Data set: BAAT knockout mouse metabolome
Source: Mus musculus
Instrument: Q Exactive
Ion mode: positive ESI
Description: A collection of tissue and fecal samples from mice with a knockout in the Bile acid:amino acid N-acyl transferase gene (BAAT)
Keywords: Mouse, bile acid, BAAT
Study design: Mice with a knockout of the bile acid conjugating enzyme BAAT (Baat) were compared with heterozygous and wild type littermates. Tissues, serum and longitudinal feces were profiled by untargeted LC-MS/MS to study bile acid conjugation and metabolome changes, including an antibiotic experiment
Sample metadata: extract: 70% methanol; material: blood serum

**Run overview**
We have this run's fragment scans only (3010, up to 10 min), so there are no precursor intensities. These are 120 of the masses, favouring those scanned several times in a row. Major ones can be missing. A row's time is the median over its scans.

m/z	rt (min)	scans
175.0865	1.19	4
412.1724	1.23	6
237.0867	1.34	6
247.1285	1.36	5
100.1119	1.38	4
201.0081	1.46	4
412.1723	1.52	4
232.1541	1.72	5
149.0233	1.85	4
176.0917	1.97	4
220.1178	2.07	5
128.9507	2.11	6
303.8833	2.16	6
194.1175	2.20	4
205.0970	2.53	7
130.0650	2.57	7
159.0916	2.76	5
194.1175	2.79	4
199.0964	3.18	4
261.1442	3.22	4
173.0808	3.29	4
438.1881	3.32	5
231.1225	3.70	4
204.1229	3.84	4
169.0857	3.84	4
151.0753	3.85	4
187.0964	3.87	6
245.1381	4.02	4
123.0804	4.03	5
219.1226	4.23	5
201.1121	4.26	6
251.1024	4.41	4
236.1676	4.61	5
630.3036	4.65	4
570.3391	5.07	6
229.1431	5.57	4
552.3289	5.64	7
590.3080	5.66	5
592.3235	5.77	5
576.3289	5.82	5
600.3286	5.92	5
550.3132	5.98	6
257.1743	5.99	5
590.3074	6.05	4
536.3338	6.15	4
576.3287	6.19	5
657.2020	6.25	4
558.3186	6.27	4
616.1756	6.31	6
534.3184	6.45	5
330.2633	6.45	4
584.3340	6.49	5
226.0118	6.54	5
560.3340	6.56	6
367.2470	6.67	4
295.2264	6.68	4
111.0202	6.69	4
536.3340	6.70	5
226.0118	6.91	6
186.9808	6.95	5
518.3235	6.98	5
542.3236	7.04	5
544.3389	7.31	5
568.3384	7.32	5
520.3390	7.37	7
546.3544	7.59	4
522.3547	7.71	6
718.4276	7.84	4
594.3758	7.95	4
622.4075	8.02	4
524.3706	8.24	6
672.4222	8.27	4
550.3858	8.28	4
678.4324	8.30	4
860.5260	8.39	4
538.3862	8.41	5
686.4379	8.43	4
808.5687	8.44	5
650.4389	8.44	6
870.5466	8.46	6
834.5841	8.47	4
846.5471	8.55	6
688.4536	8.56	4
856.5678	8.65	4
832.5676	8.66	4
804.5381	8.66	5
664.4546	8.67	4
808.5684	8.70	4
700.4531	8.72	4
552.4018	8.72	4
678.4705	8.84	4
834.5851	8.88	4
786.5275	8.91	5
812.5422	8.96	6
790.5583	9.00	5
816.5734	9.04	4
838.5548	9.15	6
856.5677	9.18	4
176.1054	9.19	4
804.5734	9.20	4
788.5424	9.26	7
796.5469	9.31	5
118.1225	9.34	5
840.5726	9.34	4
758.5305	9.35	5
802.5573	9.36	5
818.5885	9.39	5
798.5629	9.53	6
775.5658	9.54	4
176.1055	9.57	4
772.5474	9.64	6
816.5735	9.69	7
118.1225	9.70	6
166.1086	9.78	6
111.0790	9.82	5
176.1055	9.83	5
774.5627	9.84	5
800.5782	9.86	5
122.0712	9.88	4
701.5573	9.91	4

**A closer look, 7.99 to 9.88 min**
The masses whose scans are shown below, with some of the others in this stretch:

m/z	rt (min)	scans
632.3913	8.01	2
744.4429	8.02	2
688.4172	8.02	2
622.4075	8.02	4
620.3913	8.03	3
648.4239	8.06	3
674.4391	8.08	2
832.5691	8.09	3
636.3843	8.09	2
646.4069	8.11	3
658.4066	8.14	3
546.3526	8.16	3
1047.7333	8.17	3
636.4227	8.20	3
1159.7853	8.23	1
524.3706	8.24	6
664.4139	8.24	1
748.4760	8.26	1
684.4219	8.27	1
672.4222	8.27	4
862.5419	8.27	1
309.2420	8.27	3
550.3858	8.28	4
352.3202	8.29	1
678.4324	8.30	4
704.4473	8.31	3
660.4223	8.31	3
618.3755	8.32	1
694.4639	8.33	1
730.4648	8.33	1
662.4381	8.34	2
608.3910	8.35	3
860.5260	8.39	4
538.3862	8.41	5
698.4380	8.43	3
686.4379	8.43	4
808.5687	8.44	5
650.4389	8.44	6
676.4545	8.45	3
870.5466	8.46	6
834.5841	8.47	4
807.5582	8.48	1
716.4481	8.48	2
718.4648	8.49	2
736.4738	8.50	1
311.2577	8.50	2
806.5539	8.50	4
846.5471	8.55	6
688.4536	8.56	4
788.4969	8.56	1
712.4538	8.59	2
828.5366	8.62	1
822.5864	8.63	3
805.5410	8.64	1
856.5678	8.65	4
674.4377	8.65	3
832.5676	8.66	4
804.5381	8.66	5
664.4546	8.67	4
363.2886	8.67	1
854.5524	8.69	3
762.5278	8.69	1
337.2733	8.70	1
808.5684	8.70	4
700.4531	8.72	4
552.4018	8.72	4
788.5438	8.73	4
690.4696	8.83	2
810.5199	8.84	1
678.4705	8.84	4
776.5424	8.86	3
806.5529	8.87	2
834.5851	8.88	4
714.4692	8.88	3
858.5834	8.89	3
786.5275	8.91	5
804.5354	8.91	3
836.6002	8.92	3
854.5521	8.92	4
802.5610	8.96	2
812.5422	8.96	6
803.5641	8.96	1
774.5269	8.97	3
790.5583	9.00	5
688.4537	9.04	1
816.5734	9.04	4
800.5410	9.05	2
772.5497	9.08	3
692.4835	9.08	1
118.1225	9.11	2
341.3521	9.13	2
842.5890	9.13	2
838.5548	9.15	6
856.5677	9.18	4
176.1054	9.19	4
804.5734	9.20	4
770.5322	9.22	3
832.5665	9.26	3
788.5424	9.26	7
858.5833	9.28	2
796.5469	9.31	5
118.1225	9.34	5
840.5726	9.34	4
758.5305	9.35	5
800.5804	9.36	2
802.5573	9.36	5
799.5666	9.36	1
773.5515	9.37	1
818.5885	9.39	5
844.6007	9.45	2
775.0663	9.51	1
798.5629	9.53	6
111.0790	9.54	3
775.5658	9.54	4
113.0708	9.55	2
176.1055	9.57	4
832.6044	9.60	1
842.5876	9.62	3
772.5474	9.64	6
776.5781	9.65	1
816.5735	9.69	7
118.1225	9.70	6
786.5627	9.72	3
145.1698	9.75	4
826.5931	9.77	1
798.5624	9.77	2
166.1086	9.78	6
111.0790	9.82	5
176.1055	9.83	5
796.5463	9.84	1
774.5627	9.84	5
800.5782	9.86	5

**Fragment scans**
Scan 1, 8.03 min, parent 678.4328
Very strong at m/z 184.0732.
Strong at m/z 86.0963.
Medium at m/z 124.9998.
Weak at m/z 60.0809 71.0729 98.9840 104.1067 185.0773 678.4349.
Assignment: Tentative formulas, best first: C34H65NO10P+ 0.79; C39H61NNaO7+ 0.17. Assuming C34H65NO10P+: peaks explained: 124.9998 C2H6O4P+, 86.0963 C5H12N+, 60.0809 C3H10N+. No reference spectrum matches.

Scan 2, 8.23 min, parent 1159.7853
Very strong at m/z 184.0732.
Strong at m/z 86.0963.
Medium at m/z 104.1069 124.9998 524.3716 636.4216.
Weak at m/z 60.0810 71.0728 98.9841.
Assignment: Small ions: 104.1069 C5H14NO+, 86.0963 C5H12N+, 60.0810 C3H10N+. No formula scored well. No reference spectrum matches.

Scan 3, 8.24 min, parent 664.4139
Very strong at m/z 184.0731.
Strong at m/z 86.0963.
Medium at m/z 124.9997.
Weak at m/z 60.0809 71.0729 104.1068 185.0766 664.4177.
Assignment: Best ion formula, uncertain: C33H63NO10P+.
Fragment ions: m/z 60.0809 C3H10N+; m/z 86.0963 C5H12N+; m/z 124.9997 C2H6O4P+; m/z 664.4177 C33H63NO10P+ (precursor)

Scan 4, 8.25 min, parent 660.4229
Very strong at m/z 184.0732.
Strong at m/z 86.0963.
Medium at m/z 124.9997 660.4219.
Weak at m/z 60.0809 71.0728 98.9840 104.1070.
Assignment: Tentatively the lipid PC 26:2;O2 (C34H64NO10P, [M+H-H2O]+).
Fragment ions: m/z 60.0809 C3H10N+; m/z 86.0963 C5H12N+; m/z 104.1070 C5H14NO+; m/z 124.9997 C2H6O4P+; m/z 660.4219 C34H63NO9P+ (precursor)

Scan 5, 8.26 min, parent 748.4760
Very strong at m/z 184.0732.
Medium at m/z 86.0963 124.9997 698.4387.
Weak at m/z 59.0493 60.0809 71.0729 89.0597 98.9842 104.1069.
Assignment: Tentatively the lipid PC 30:3;O3 (C38H70NO11P, [M+H]+).
Fragment ions: m/z 60.0809 C3H10N+; m/z 86.0963 C5H12N+; m/z 124.9997 C2H6O4P+; m/z 698.4387 C37H65NO9P+

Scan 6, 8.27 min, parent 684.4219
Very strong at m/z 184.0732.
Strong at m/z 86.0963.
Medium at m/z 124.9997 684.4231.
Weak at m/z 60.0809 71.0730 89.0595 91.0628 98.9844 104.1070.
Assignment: Best ion formula, uncertain: C34H64NNaO9P+. This ion alone may not settle the call.
Fragment ions: m/z 60.0809 C3H10N+; m/z 86.0963 C5H12N+; m/z 684.4231 C34H64NNaO9P+ (precursor)

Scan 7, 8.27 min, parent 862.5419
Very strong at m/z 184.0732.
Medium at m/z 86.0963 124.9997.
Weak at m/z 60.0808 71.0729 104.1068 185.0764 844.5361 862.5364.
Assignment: Small ions: 86.0963 C5H12N+, 60.0808 C3H10N+. No formula scored well. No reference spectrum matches.

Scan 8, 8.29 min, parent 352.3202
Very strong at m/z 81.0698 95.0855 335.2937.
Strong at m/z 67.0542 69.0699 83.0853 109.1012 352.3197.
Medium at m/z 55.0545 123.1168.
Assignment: Tentatively the lipid FA 22:3 (C22H38O2, [M+NH4]+).
Fragment ions: m/z 55.0545 C4H7+; m/z 67.0542 C5H7+; m/z 69.0699 C5H9+; m/z 81.0698 C6H9+; m/z 83.0853 C6H11+; m/z 95.0855 C7H11+; m/z 109.1012 C8H13+; m/z 123.1168 C9H15+; m/z 335.2937 C22H39O2+ loss of NH3; m/z 352.3197 C22H42NO2+ (precursor)

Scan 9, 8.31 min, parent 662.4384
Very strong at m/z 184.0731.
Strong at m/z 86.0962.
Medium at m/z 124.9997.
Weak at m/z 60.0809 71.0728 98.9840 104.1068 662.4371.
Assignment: Likely the lipid PS O-28:2 (C34H64NO9P, [M+H]+).
Fragment ions: m/z 60.0809 C3H10N+; m/z 86.0962 C5H12N+; m/z 124.9997 C2H6O4P+; m/z 662.4371 C34H65NO9P+ (precursor)

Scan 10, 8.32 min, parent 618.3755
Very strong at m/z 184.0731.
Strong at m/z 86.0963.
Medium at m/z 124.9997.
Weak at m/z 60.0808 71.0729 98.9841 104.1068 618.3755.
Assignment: Best ion formula, uncertain: C29H58NNaO9P+. This ion alone may not settle the call.
Fragment ions: m/z 60.0808 C3H10N+; m/z 86.0963 C5H12N+; m/z 618.3755 C29H58NNaO9P+ (precursor)

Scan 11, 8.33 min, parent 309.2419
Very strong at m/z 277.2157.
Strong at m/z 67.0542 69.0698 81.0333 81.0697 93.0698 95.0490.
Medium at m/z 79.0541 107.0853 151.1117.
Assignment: Tentatively the lipid FA 18:3;O methyl ester (C19H32O3, [M+H]+).
Fragment ions: m/z 67.0542 C5H7+; m/z 69.0698 C5H9+; m/z 79.0541 C6H7+; m/z 81.0333 C5H5O+; m/z 81.0697 C6H9+; m/z 93.0698 C7H9+; m/z 95.0490 C6H7O+; m/z 107.0853 C8H11+; m/z 151.1117 C10H15O+ loss of C9H18O2; m/z 277.2157 C18H29O2+ loss of CH4O

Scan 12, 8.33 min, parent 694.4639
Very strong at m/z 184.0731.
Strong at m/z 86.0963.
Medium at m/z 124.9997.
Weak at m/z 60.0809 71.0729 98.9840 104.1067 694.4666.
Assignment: [M]+ of PC 27:1;O2, C35H69NO10P.
Fragment ions: m/z 60.0809 C3H10N+; m/z 86.0963 C5H12N+; m/z 124.9997 C2H6O4P+; m/z 694.4666 C35H69NO10P+ (precursor)

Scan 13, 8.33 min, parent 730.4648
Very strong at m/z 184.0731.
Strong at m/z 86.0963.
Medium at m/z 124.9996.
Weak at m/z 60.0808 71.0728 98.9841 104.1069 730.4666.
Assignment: Comes out with scan 5, and together they fit one molecule, C38H70NO11P, as [M+H]+ there and [M+H-H2O]+ here. From this scan alone: Likely the lipid PC 30:4;O2 (C38H69NO10P, [M]+).
Fragment ions: m/z 60.0808 C3H10N+; m/z 86.0963 C5H12N+; m/z 124.9996 C2H6O4P+; m/z 730.4666 C38H69NO10P+ (precursor)

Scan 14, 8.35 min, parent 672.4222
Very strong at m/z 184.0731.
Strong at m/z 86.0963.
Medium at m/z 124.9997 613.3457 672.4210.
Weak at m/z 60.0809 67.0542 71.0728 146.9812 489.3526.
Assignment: Ion formula C35H63NO9P+; adduct and structure open.
Fragment ions: m/z 60.0809 C3H10N+; m/z 67.0542 C5H7+; m/z 86.0963 C5H12N+; m/z 124.9997 C2H6O4P+; m/z 672.4210 C35H63NO9P+ (precursor)

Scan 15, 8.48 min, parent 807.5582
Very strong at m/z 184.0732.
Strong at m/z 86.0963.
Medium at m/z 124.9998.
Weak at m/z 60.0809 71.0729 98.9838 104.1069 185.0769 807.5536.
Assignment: Ion formula C42H81NO11P+; adduct and structure open. Class: Glycerophospholipids. What was isolated is the M+1 isotope of that ion.

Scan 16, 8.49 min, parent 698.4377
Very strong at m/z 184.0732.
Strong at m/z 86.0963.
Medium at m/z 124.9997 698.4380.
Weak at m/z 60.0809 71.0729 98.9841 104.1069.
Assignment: Ion formula C35H66NNaO9P+; adduct and structure open. This ion alone may not settle the call.
Fragment ions: m/z 60.0809 C3H10N+; m/z 86.0963 C5H12N+; m/z 698.4380 C35H66NNaO9P+ (precursor)

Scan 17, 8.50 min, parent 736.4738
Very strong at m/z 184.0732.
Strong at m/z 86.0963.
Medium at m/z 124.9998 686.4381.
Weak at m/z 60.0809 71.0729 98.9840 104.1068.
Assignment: Small ions: 86.0963 C5H12N+, 60.0809 C3H10N+. Tentative formulas, best first: C37H71NO11P+ 0.33. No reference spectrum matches.

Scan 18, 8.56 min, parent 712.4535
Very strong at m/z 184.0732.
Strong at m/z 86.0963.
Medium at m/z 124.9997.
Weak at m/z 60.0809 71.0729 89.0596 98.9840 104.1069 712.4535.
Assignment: Ion formula C38H67NO9P+; adduct and structure open.
Fragment ions: m/z 60.0809 C3H10N+; m/z 86.0963 C5H12N+; m/z 124.9997 C2H6O4P+; m/z 712.4535 C38H67NO9P+ (precursor)

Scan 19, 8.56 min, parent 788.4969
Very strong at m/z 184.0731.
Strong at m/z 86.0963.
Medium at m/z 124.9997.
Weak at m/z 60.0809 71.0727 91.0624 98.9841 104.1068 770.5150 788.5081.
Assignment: Small ions: 86.0963 C5H12N+, 60.0809 C3H10N+. No formula scored well. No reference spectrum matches.

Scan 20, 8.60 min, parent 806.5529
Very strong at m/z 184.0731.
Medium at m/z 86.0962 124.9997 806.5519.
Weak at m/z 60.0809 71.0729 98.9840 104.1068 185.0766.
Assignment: Ion formula C42H81NO11P+; adduct and structure open.
Fragment ions: m/z 60.0809 C3H10N+; m/z 86.0962 C5H12N+; m/z 124.9997 C2H6O4P+; m/z 806.5519 C42H81NO11P+ (precursor)

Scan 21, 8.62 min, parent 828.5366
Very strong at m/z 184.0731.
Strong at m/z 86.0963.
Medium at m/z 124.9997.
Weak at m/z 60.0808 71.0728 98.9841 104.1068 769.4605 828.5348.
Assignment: Ion formula C42H80NNaO11P+; adduct and structure open. Class: Glycerophospholipids. This ion alone may not settle the call.
Fragment ions: m/z 60.0808 C3H10N+; m/z 86.0963 C5H12N+; m/z 828.5348 C42H80NNaO11P+ (precursor)

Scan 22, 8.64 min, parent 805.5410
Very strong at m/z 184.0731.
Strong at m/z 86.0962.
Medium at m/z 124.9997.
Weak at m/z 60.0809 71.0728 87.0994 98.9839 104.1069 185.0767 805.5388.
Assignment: Small ions: 86.0962 C5H12N+, 60.0809 C3H10N+. No formula scored well. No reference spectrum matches.

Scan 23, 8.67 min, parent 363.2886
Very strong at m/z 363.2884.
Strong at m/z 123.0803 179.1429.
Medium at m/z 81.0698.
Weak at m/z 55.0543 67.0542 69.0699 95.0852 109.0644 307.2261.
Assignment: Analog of FA 20:3; mass difference +56.0262, +C3H4O. (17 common, 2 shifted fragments) Ion C23H39O3+, neutral C23H38O3. Treat the relationship as a lead only.
Fragment ions: m/z 55.0543 C4H7+; m/z 67.0542 C5H7+; m/z 69.0699 C5H9+; m/z 81.0698 C6H9+; m/z 95.0852 C7H11+; m/z 123.0803 C8H11O+; m/z 179.1429 C12H19O+ loss of C11H20O2; m/z 363.2884 C23H39O3+ (precursor)

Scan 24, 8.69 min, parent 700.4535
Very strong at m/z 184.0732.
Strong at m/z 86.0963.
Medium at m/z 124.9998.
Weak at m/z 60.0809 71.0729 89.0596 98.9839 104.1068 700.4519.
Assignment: Ion formula C35H68NNaO9P+; adduct and structure open. This ion alone may not settle the call.
Fragment ions: m/z 60.0809 C3H10N+; m/z 86.0963 C5H12N+; m/z 700.4519 C35H68NNaO9P+ (precursor)

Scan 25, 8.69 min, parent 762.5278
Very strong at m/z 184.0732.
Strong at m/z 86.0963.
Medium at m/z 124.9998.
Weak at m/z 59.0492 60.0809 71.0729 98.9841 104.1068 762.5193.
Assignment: C40H77NO10P+; most likely C40H76NO10P as [M+H]+. No structure assigned. Class: Glycerophospholipids.
Fragment ions: m/z 60.0809 C3H10N+; m/z 86.0963 C5H12N+; m/z 104.1068 C5H14NO+; m/z 124.9998 C2H6O4P+; m/z 762.5193 C40H77NO10P+ (precursor)

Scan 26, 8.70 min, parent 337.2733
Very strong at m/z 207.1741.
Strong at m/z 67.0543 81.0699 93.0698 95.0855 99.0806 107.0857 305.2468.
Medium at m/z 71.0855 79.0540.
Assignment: Ion formula C21H37O3+; adduct and structure open.
Fragment ions: m/z 67.0543 C5H7+; m/z 71.0855 C5H11+; m/z 79.0540 C6H7+; m/z 81.0699 C6H9+; m/z 93.0698 C7H9+; m/z 95.0855 C7H11+; m/z 99.0806 C6H11O+; m/z 107.0857 C8H11+; m/z 207.1741 C14H23O+ loss of C7H14O2; m/z 305.2468 C20H33O2+ loss of CH4O

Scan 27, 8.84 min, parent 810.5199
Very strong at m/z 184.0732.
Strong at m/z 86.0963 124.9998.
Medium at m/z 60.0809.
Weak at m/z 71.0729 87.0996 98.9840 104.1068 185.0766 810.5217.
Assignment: Small ions: 86.0963 C5H12N+, 60.0809 C3H10N+. No formula scored well. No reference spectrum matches.

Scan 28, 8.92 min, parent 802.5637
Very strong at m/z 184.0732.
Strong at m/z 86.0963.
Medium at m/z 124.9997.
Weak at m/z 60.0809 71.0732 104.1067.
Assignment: Small ions: 86.0963 C5H12N+, 60.0809 C3H10N+. No formula scored well. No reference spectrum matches.

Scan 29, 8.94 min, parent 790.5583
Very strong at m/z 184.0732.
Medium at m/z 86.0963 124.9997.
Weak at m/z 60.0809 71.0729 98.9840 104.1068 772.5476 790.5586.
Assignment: Tentatively the lipid PC 34:2;O2 (C42H80NO10P, [M+H]+).
Fragment ions: m/z 60.0809 C3H10N+; m/z 86.0963 C5H12N+; m/z 124.9997 C2H6O4P+; m/z 772.5476 C42H79NO9P+ loss of H2O; m/z 790.5586 C42H81NO10P+ (precursor)

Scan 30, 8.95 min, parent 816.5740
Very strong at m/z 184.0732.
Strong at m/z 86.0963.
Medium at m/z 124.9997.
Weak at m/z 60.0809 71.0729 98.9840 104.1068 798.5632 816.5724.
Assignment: Best ion formula, uncertain: C44H83NO10P+.
Fragment ions: m/z 60.0809 C3H10N+; m/z 86.0963 C5H12N+; m/z 124.9997 C2H6O4P+; m/z 798.5632 C44H81NO9P+ loss of H2O; m/z 816.5724 C44H83NO10P+ (precursor)

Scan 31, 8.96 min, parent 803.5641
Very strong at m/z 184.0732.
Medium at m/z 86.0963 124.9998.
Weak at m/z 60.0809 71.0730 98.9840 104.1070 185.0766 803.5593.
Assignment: Best ion formula, uncertain: C43H81NO10P+. What was isolated is the M+1 isotope of that ion.

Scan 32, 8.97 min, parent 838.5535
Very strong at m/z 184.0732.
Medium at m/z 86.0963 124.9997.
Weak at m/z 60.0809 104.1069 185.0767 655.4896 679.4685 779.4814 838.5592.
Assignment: Best ion formula, uncertain: C44H82NNaO10P+. This ion alone may not settle the call.
Fragment ions: m/z 60.0809 C3H10N+; m/z 86.0963 C5H12N+; m/z 779.4814 C41H73NaO10P+ loss of C3H9N; m/z 838.5592 C44H82NNaO10P+ (precursor)

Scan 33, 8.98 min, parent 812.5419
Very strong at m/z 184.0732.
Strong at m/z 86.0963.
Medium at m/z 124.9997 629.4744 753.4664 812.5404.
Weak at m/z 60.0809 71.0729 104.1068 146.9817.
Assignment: Comes out with scan 29, and together they fit one molecule, C42H80NO10P, as [M+H]+ there and [M+Na]+ here. From this scan alone: C44H79NO10P+; most likely C44H78NO10P as [M+H]+. No structure assigned.
Fragment ions: m/z 60.0809 C3H10N+; m/z 86.0963 C5H12N+; m/z 124.9997 C2H6O4P+; m/z 753.4664 C41H70O10P+ loss of C3H9N; m/z 812.5404 C44H79NO10P+ (precursor)

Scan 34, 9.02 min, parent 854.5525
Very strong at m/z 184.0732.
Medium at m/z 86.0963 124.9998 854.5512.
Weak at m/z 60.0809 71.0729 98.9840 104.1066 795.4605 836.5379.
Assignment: Tentatively the lipid PC 38:6;O3 (C46H80NO11P, [M+H]+).
Fragment ions: m/z 60.0809 C3H10N+; m/z 86.0963 C5H12N+; m/z 124.9998 C2H6O4P+; m/z 854.5512 C46H81NO11P+ (precursor)

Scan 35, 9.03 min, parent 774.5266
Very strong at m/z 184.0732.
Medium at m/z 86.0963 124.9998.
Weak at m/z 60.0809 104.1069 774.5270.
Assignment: Small ions: 86.0963 C5H12N+, 60.0809 C3H10N+. No formula scored well. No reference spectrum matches.

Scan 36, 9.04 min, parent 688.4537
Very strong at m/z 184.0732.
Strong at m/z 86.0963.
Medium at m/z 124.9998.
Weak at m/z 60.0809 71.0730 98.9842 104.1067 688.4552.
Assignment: Best ion formula, uncertain: C36H67NO9P+. Class: Glycerophospholipids.
Fragment ions: m/z 60.0809 C3H10N+; m/z 86.0963 C5H12N+; m/z 124.9998 C2H6O4P+; m/z 688.4552 C36H67NO9P+ (precursor)

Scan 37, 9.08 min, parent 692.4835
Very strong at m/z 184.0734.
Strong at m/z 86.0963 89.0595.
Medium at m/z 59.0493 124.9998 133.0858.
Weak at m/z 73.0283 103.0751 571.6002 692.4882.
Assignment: Ion formula C36H71NO9P+; adduct and structure open.
Fragment ions: m/z 59.0493 C3H7O+; m/z 73.0283 C3H5O2+; m/z 86.0963 C5H12N+; m/z 103.0751 C5H11O2+; m/z 124.9998 C2H6O4P+; m/z 692.4882 C36H71NO9P+ (precursor)

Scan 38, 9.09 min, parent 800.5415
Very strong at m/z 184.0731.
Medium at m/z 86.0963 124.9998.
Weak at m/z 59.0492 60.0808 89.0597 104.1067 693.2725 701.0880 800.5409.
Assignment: C43H79NO10P+; most likely C43H78NO10P as [M+H]+. No structure assigned.
Fragment ions: m/z 86.0963 C5H12N+; m/z 104.1067 C5H14NO+; m/z 124.9998 C2H6O4P+; m/z 800.5409 C43H79NO10P+ (precursor)

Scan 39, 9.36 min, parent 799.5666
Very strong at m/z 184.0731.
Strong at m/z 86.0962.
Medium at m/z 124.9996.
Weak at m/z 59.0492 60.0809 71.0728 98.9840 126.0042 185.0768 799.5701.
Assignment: Tentatively the lipid PC 36:4;O (C44H80NO9P, [M+H]+). What was isolated is the M+1 isotope of that ion.

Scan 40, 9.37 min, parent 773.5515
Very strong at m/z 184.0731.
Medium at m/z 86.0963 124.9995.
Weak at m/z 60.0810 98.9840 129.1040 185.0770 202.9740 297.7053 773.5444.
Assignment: Likely the lipid PC 34:3;O (C42H78NO9P, [M+H]+). What was isolated is the M+1 isotope of that ion.

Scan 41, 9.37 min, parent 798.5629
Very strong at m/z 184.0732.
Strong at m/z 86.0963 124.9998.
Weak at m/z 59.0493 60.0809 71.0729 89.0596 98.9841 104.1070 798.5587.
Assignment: [M+H]+ of PC 36:4;O, C44H80NO9P.
Fragment ions: m/z 60.0809 C3H10N+; m/z 86.0963 C5H12N+; m/z 98.9841 H4O4P+; m/z 104.1070 C5H14NO+; m/z 124.9998 C2H6O4P+; m/z 798.5587 C44H81NO9P+ (precursor)

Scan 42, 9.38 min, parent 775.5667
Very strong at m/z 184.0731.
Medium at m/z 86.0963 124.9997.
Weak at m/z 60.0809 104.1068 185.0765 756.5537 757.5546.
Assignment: C42H81NO9P+; most likely C42H80NO9P as [M+H]+. No structure assigned. What was isolated is the M+1 isotope of that ion.

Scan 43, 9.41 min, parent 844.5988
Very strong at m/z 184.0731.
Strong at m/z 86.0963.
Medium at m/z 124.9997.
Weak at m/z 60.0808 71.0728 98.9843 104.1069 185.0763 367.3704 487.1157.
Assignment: Small ions: 86.0963 C5H12N+, 60.0808 C3H10N+. No formula scored well. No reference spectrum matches.

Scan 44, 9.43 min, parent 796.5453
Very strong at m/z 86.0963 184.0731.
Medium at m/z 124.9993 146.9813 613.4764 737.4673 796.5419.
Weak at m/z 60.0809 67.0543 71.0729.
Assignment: Ion formula C42H80NNaO9P+; adduct and structure open. This ion alone may not settle the call.
Fragment ions: m/z 60.0809 C3H10N+; m/z 67.0543 C5H7+; m/z 86.0963 C5H12N+; m/z 146.9813 C2H5NaO4P+; m/z 796.5419 C42H80NNaO9P+ (precursor)

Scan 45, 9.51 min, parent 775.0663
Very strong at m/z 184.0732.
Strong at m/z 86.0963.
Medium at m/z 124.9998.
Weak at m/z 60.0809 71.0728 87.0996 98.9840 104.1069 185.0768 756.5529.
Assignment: Small ions: 86.0963 C5H12N+, 60.0809 C3H10N+. No formula scored well. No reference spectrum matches.

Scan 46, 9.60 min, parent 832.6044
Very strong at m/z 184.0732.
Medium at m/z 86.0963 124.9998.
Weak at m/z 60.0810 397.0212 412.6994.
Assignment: Small ions: 86.0963 C5H12N+, 60.0810 C3H10N+. No formula scored well. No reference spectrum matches.

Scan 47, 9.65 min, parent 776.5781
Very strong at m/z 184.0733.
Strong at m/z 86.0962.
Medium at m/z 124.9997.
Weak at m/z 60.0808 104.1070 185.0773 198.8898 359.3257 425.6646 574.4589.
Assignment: C42H83NO9P+; most likely C42H82NO9P as [M+H]+. No structure assigned.
Fragment ions: m/z 60.0808 C3H10N+; m/z 86.0962 C5H12N+; m/z 104.1070 C5H14NO+; m/z 124.9997 C2H6O4P+; m/z 574.4589 C32H65NO5P+

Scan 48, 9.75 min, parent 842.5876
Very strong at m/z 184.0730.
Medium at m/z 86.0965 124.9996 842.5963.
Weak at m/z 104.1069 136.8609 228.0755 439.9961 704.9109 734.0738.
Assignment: Tentatively the lipid PC 38:4;O2 (C46H84NO10P, [M+H]+).
Fragment ions: m/z 86.0965 C5H12N+; m/z 104.1069 C5H14NO+; m/z 124.9996 C2H6O4P+; m/z 842.5963 C46H85NO10P+ (precursor)

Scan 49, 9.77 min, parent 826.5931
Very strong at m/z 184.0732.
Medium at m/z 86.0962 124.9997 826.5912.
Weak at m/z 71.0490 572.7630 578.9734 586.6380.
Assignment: C46H85NO9P+; most likely C46H84NO9P as [M+H]+. No structure assigned.
Fragment ions: m/z 71.0490 C4H7O+; m/z 86.0962 C5H12N+; m/z 124.9997 C2H6O4P+; m/z 826.5912 C46H85NO9P+ (precursor)

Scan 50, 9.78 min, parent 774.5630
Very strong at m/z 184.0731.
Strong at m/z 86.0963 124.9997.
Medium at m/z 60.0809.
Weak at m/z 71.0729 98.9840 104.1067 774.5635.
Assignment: Ion formula C42H81NO9P+; adduct and structure open. Class: Glycerophospholipids.
Fragment ions: m/z 60.0809 C3H10N+; m/z 86.0963 C5H12N+; m/z 98.9840 H4O4P+; m/z 104.1067 C5H14NO+; m/z 124.9997 C2H6O4P+; m/z 774.5635 C42H81NO9P+ (precursor)

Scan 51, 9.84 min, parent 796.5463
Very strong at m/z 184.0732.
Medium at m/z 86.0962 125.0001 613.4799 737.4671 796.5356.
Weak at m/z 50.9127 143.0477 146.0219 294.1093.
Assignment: Ion formula C42H80NNaO9P+; adduct and structure open. Class: Glycerophospholipids. This ion alone may not settle the call.
Fragment ions: m/z 86.0962 C5H12N+

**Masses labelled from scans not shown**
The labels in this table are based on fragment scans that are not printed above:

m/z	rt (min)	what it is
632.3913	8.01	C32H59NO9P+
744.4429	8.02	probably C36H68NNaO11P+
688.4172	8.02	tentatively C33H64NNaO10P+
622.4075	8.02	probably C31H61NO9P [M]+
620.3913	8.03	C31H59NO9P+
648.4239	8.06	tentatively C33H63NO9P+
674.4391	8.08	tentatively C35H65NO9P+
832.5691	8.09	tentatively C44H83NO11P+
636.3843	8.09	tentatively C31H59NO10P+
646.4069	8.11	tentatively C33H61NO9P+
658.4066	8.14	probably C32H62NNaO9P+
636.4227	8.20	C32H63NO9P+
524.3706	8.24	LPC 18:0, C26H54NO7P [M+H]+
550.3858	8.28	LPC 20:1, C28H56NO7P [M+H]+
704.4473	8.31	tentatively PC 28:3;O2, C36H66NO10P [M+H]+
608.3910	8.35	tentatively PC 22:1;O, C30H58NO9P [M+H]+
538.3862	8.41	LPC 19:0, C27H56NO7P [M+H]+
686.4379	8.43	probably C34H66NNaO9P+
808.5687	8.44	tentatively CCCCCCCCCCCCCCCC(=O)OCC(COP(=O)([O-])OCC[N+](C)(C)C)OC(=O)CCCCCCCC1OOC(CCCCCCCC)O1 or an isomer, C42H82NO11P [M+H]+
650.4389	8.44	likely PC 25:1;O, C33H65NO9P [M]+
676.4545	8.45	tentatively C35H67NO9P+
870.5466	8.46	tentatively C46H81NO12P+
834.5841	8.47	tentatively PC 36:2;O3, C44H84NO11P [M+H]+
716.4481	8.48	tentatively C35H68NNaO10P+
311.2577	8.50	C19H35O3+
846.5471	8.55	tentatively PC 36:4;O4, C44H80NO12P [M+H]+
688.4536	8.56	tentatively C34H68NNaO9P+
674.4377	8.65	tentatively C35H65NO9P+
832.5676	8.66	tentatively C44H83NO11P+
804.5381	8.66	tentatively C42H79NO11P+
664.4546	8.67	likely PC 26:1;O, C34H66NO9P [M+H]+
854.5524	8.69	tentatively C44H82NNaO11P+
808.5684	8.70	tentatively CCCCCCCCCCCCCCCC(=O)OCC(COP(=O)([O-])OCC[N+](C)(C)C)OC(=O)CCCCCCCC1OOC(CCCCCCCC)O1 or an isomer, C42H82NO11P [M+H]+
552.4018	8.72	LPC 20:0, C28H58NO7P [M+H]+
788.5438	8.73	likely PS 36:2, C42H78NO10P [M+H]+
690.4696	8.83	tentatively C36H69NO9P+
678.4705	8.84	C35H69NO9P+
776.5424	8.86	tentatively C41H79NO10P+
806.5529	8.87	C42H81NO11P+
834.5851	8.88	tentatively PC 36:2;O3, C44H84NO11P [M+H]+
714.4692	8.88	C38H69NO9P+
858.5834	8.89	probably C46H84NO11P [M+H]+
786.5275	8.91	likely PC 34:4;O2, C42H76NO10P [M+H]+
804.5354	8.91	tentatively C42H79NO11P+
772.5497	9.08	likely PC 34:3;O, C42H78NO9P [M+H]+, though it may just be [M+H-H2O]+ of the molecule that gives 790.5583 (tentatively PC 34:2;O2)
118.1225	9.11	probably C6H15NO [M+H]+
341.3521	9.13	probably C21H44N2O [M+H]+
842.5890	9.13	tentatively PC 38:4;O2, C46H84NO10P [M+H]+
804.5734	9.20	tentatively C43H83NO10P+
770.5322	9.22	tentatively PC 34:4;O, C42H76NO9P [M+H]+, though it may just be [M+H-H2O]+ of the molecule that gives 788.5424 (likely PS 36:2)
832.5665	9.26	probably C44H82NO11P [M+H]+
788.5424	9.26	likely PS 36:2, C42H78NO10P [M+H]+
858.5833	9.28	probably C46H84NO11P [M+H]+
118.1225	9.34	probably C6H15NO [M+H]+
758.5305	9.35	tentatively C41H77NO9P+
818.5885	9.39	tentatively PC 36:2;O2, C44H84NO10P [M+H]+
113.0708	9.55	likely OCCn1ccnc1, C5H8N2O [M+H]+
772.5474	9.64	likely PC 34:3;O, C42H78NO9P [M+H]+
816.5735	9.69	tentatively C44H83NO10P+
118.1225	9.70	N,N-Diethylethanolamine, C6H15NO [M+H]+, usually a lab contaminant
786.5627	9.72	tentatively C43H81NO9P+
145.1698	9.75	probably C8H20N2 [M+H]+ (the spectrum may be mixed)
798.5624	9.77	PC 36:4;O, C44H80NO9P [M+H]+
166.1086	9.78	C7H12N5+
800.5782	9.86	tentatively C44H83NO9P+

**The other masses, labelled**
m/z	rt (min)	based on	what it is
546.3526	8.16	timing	probably [M+Na]+ of the molecule that gives 524.3706 (LPC 18:0)
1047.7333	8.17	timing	probably [2M+H]+ of the molecule that gives 524.3706 (LPC 18:0)
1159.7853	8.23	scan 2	unassigned
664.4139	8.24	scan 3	tentatively C33H63NO10P+
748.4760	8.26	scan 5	tentatively PC 30:3;O3, C38H70NO11P [M+H]+
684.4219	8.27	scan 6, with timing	probably [M+Na]+ of the molecule that gives 662.4381 (likely PS O-28:2)
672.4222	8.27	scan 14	C35H63NO9P+
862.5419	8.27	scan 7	unassigned
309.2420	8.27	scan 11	tentatively FA 18:3;O methyl ester, C19H32O3 [M+H]+
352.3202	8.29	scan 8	tentatively FA 22:3, C22H38O2 [M+NH4]+
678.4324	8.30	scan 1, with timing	probably [M+H]+ of the molecule that gives 660.4223 (tentatively PC 26:2;O2)
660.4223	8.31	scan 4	tentatively PC 26:2;O2, C34H64NO10P [M+H-H2O]+
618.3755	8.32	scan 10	tentatively C29H58NNaO9P+
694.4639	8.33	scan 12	PC 27:1;O2, C35H69NO10P [M]+
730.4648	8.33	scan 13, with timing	likely PC 30:4;O2, C38H69NO10P [M]+, though it may just be [M+H-H2O]+ of the molecule that gives 748.4760 (tentatively PC 30:3;O3)
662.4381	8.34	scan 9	likely PS O-28:2, C34H64NO9P [M+H]+
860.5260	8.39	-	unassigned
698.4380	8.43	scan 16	probably C35H66NNaO9P+
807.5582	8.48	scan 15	perhaps an isotope peak of C42H81NO11P+
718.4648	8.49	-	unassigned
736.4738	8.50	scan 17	unassigned
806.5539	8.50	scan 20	C42H81NO11P+
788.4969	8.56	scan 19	unassigned
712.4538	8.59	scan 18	C38H67NO9P+
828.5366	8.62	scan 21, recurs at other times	probably C42H80NNaO11P+ (perhaps background, or a peak's tail)
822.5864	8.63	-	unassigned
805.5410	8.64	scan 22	unassigned
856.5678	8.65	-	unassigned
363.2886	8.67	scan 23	C23H39O3+
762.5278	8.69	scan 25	probably C40H76NO10P [M+H]+
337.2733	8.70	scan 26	C21H37O3+
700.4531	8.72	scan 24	probably C35H68NNaO9P+
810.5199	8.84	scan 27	unassigned
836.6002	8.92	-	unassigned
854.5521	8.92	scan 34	tentatively PC 38:6;O3, C46H80NO11P [M+H]+
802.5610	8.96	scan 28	unassigned
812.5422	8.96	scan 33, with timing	probably C44H78NO10P [M+H]+, though it may just be [M+Na]+ of the molecule that gives 790.5583 (tentatively PC 34:2;O2)
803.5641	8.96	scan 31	perhaps an isotope peak of C43H81NO10P+
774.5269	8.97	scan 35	unassigned
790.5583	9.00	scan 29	tentatively PC 34:2;O2, C42H80NO10P [M+H]+
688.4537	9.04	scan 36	tentatively C36H67NO9P+
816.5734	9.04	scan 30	tentatively C44H83NO10P+
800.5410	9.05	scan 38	probably C43H78NO10P [M+H]+
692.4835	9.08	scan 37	C36H71NO9P+
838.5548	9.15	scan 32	tentatively C44H82NNaO10P+
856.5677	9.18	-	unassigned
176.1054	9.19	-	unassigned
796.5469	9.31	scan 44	probably C42H80NNaO9P+
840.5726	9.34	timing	probably [M+Na]+ of the molecule that gives 818.5885 (tentatively PC 36:2;O2)
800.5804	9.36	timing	probably [M+H-H2O]+ of the molecule that gives 818.5885 (tentatively PC 36:2;O2)
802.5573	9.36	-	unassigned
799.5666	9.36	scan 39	perhaps an isotope peak of C44H81NO9P+
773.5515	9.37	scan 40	perhaps an isotope peak of C42H79NO9P+
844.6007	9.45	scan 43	unassigned
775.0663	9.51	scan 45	unassigned
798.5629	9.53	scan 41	PC 36:4;O, C44H80NO9P [M+H]+
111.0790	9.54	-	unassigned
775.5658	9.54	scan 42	perhaps an isotope peak of C42H81NO9P+
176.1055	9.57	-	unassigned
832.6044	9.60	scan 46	unassigned
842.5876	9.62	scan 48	tentatively PC 38:4;O2, C46H84NO10P [M+H]+
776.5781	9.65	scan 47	probably C42H82NO9P [M+H]+
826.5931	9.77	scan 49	probably C46H84NO9P [M+H]+
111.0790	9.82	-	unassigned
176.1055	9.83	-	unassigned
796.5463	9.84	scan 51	probably C42H80NNaO9P+
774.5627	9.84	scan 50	C42H81NO9P+

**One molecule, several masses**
- At 8.24 min, 3 masses probably come from one molecule, LPC 18:0 (C26H54NO7P): 524.3706 [M+H]+, 546.3526 [M+Na]+ and 1047.7333 [2M+H]+.
- At 8.31 min, 2 masses probably come from one molecule, tentatively PC 26:2;O2 (C34H64NO10P): 660.4223 [M+H-H2O]+ and 678.4324 [M+H]+.
- At 8.34 min, 2 masses probably come from one molecule, likely PS O-28:2 (C34H64NO9P): 662.4381 [M+H]+ and 684.4219 [M+Na]+.
- At 9.39 min, 3 masses probably come from one molecule, tentatively PC 36:2;O2 (C44H84NO10P): 818.5885 [M+H]+, 840.5726 [M+Na]+ and 800.5804 [M+H-H2O]+.